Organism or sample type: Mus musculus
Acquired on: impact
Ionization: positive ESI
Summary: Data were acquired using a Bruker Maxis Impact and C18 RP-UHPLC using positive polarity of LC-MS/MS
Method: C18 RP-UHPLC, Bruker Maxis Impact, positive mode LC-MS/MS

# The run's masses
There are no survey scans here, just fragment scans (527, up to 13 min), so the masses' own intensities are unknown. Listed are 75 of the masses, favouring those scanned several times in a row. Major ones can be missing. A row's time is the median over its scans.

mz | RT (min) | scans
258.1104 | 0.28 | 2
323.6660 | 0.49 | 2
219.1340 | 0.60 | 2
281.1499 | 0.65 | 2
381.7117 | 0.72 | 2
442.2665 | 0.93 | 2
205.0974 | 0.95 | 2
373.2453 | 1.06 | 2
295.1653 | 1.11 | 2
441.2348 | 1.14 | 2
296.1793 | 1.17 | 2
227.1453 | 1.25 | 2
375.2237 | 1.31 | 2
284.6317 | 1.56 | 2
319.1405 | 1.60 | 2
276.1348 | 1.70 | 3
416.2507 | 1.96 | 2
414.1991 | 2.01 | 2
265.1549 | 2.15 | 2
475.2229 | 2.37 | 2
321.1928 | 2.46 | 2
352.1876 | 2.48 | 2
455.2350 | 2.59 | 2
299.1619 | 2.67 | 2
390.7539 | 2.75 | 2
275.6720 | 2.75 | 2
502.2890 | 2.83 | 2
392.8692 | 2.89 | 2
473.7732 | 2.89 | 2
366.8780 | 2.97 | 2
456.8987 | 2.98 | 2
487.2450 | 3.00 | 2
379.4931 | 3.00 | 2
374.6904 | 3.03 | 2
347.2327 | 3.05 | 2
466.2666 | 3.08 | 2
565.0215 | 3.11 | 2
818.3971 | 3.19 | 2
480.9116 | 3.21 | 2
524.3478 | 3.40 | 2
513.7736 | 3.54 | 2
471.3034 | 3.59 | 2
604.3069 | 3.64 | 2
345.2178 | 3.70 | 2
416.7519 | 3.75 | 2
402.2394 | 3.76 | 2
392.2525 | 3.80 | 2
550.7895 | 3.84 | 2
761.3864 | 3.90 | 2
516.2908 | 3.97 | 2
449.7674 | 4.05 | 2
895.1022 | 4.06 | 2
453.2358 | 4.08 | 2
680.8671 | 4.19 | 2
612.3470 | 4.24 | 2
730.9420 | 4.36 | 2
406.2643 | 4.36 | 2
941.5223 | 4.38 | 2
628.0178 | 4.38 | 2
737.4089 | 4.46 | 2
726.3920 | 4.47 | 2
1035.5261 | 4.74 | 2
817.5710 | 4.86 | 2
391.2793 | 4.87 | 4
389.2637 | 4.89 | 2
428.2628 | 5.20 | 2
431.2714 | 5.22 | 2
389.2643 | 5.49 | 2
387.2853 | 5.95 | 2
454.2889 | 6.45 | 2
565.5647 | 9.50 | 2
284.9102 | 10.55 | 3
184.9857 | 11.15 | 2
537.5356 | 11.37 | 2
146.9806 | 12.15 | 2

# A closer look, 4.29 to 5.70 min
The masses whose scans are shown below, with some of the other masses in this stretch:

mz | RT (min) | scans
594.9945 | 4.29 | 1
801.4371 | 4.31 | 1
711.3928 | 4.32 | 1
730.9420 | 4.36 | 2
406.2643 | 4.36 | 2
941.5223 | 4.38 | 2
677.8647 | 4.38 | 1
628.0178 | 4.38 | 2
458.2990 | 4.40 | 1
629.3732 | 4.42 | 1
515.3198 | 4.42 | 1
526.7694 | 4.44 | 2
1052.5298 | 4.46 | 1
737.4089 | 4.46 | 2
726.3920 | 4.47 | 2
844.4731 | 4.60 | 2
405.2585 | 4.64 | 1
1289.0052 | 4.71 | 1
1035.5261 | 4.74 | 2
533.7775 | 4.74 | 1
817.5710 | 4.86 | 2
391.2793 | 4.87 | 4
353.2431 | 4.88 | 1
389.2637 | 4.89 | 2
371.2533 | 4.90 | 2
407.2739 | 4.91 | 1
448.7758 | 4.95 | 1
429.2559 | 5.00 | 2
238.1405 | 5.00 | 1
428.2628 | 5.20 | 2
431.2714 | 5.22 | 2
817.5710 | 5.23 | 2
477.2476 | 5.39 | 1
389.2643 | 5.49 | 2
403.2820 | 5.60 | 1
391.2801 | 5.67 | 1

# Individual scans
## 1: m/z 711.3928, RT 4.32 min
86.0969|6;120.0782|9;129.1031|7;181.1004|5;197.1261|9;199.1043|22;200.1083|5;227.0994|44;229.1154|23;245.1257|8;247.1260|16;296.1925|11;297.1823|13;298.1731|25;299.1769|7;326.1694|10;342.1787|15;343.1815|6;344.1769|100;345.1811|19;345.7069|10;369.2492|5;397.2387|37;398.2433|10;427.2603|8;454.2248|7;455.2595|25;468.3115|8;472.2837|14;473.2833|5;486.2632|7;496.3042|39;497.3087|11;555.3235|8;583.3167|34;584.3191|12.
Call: Fragments with one fitting formula: 86.0969 C5H12N+. No formula scored well. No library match.

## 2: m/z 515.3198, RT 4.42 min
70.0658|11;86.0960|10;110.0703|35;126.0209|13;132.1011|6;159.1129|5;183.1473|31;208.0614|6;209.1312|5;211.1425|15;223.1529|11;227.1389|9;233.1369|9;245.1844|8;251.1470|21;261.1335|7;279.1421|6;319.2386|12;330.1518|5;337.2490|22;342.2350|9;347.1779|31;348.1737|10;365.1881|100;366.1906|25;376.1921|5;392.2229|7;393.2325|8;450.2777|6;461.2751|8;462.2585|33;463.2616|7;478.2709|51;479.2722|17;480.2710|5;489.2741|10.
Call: Fragments with one fitting formula: 86.0960 C5H12N+, 70.0658 C4H8N+. No formula scored well. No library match.

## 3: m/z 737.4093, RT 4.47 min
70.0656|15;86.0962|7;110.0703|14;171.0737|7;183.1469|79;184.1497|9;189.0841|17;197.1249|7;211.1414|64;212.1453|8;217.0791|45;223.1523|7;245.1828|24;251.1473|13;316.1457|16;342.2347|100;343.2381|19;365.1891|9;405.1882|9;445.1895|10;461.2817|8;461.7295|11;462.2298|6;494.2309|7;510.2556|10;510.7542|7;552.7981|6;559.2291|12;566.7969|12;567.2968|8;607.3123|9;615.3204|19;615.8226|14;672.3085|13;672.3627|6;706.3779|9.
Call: Formula only (level 4): C42H50F2N8O2, [M+H]+.
Peaks: 672.3627: C41H44F2N7+ | 110.0703: C5H8N3+ | 86.0962: C5H12N+ | 70.0656: C4H8N+

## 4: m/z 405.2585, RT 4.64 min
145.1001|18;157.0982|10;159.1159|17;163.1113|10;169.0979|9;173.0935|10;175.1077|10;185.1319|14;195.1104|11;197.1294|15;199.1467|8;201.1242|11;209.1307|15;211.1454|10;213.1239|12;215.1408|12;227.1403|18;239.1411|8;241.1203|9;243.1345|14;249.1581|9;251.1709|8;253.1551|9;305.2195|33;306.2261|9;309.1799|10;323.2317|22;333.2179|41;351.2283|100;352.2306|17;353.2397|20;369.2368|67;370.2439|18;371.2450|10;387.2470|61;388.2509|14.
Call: Ion formula C24H37O5+; adduct and structure open. This scan alone may not settle the call.

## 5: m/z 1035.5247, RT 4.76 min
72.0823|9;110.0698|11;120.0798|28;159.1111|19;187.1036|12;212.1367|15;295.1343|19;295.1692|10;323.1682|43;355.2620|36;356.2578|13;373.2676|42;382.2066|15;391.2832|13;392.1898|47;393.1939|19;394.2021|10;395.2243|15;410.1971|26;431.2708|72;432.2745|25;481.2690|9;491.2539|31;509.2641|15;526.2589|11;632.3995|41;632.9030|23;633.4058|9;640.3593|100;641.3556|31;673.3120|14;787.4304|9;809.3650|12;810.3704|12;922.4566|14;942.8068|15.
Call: Fragments with one fitting formula: 72.0823 C4H10N+. No formula scored well. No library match.

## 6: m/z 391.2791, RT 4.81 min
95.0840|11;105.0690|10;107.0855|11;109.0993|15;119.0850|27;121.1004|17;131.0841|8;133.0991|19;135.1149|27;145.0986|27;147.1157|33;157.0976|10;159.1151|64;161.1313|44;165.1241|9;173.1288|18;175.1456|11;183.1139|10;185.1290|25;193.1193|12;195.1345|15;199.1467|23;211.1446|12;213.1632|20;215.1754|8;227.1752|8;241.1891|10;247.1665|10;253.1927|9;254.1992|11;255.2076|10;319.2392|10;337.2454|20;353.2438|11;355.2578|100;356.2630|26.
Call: Losses from the precursor: 2 H2O to 355.2578, 3 H2O to 337.2454. No formula scored well. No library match.

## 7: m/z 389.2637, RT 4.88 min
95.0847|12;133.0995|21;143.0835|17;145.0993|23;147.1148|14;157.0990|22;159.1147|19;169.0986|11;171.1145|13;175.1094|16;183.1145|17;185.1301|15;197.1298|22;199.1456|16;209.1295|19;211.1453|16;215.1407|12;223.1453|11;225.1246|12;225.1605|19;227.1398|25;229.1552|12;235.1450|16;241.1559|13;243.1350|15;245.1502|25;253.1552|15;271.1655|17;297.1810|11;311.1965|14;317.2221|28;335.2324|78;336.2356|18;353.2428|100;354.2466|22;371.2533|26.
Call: Ion formula probably C24H37O4+. This scan alone may not settle the call. Some main peaks are unassigned, so the spectrum may be mixed.

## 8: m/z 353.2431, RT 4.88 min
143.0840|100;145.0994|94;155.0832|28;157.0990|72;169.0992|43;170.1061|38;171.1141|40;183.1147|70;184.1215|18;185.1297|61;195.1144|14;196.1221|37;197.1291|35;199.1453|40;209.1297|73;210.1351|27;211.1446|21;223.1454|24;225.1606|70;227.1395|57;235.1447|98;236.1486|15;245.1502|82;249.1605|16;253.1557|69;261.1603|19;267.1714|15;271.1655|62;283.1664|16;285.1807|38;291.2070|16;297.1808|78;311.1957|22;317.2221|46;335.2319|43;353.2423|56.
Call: Losses from the precursor: H2O to 335.2319, 2 H2O to 317.2221, C4H8 to 297.1808, C5H8 to 285.1807. No formula scored well. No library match.

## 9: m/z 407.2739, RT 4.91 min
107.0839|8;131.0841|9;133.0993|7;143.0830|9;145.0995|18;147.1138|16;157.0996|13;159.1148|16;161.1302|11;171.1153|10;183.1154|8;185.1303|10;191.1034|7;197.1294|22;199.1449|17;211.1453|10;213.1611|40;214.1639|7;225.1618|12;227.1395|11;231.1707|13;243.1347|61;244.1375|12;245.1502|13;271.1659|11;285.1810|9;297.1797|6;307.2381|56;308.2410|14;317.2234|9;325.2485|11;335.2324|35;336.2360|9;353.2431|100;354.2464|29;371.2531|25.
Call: Losses from the precursor: 2 H2O to 371.2531, 3 H2O to 353.2431. No formula scored well. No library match.

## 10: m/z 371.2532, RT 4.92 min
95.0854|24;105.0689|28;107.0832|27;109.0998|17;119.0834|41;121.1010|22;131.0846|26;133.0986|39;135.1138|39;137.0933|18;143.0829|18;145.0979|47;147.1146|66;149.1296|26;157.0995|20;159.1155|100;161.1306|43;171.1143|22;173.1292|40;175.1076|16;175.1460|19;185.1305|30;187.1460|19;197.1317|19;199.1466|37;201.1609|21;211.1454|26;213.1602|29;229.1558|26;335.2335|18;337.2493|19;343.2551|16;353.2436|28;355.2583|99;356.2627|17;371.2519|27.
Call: Losses from the precursor: H2O to 353.2436, 2 H2O to 335.2335. Formula candidates: C19H35N2O5+ 0.63. If right, neutral C19H34N2O5, [M+H]+. Under C19H35N2O5+: fragments: 353.2436 C19H33N2O4+, 335.2335 C19H31N2O3+, 229.1558 C11H21N2O3+, 213.1602 C11H21N2O2+, 211.1454 C11H19N2O2+, 201.1609 C10H21N2O2+, 197.1317 C15H17+, 187.1460 C9H19N2O2+, 185.1305 C9H17N2O2+, 175.1460 C8H19N2O2+, 175.1076 C7H15N2O3+, 173.1292 C8H17N2O2+, 171.1143 C8H15N2O2+, 161.1306 C7H17N2O2+, 159.1155 C12H15+, 149.1296 C6H17N2O2+, 147.1146 C6H15N2O2+, 145.0979 C6H13N2O2+, 143.0829 C6H11N2O2+, 137.0933 C4H13N2O3+, 135.1138 C5H15N2O2+, 133.0986 C5H13N2O2+, 131.0846 C10H11+, 121.1010 C9H13+, 119.0834 C4H11N2O2+, 109.0998 C8H13+, 107.0832 C3H11N2O2+, 105.0689 C8H9+, 95.0854 C7H11+. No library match.

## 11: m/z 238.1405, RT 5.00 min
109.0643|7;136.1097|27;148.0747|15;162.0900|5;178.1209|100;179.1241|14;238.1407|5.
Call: Likely formula C13H19NO3 ([M+H]+, ion C13H20NO3+). (p = 0.84).
Peaks: 178.1209: C11H16NO+ (C2H4O2 lost) | 162.0900: C10H12NO+ (C3H8O2 lost) | 148.0747: C9H10NO+ (C4H10O2 lost) | 109.0643: C7H9O+ (C6H11NO2 lost)

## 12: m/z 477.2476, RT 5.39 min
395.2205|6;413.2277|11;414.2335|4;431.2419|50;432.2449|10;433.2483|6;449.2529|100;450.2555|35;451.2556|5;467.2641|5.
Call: Losses from the precursor: CO to 449.2529, CH2O2 to 431.2419. No formula scored well. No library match.

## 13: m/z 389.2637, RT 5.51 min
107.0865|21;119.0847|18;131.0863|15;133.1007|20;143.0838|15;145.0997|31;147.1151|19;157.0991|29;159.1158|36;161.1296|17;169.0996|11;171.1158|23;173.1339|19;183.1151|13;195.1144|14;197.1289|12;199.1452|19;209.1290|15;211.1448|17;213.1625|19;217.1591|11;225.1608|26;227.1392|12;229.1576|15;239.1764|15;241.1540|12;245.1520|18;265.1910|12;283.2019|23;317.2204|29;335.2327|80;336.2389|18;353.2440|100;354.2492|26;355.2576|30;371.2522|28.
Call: Ion formula C24H37O4+; adduct and structure open. This scan alone may not settle the call.

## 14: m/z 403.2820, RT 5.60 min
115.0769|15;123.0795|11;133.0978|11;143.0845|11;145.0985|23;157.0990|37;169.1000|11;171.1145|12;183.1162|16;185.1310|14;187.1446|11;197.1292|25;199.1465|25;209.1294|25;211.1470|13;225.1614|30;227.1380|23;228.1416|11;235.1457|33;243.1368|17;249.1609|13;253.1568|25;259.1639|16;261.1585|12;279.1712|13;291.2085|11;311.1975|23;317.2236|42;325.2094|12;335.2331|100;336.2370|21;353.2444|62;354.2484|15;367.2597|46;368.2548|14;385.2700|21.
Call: Losses from the precursor: H2O to 385.2700, 2 H2O to 367.2597. Formula candidates: C20H39N2O6+ 0.32. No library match.

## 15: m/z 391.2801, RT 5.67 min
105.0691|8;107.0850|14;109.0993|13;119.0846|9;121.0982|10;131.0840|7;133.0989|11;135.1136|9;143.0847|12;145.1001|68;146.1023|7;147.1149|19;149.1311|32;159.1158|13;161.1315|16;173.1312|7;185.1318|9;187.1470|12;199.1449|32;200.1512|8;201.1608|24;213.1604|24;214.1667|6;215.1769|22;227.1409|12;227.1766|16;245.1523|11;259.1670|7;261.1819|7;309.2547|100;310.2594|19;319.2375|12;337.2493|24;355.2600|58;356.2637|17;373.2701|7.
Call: Likely formula C24H38O4 ([M+H]+, ion C24H39O4+). (p = 0.87). Class: Steroids and steroid derivatives. This scan alone may not settle the call.
Peaks: 373.2701: C24H37O3+ (H2O lost) | 355.2600: C24H35O2+ (2 H2O lost) | 337.2493: C24H33O+ (3 H2O lost) | 309.2547: C23H33+ | 259.1670: C17H23O2+ (C7H16O2 lost) | 245.1523: C16H21O2+ (C8H18O2 lost) | 187.1470: C14H19+ | 185.1318: C14H17+ | 173.1312: C13H17+ | 161.1315: C12H17+ | 159.1158: C12H15+ | 149.1311: C11H17+ | 145.1001: C11H13+ | 143.0847: C11H11+ | 131.0840: C10H11+ | 119.0846: C9H11+ | 107.0850: C8H11+ | 105.0691: C8H9+

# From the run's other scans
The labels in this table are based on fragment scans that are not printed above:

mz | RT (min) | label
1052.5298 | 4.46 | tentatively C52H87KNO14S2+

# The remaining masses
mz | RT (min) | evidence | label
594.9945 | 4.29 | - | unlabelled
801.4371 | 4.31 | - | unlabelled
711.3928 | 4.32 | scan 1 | unlabelled
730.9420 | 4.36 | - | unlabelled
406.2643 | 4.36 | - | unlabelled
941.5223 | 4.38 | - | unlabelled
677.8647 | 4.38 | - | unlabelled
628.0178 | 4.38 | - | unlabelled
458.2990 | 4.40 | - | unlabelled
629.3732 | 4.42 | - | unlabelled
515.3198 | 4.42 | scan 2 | unlabelled
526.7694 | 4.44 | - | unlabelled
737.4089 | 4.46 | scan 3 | probably C42H50F2N8O2 [M+H]+
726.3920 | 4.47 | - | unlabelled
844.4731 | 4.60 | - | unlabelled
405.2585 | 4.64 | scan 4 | probably C24H37O5+
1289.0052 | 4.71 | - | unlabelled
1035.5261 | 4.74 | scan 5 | unlabelled
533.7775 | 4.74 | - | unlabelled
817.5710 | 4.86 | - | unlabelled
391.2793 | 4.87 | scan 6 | unlabelled
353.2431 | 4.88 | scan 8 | unlabelled
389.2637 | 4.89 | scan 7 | tentatively C24H37O4+ (the spectrum may be mixed)
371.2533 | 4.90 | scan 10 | unlabelled
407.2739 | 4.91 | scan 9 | unlabelled
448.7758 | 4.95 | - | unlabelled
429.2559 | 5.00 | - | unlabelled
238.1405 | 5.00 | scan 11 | probably C13H19NO3 [M+H]+
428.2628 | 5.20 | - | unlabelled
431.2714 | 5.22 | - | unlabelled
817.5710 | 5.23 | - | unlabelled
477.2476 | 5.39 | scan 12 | unlabelled
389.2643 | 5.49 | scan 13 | probably C24H37O4+
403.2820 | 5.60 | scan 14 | unlabelled
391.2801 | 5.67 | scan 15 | probably C24H38O4 [M+H]+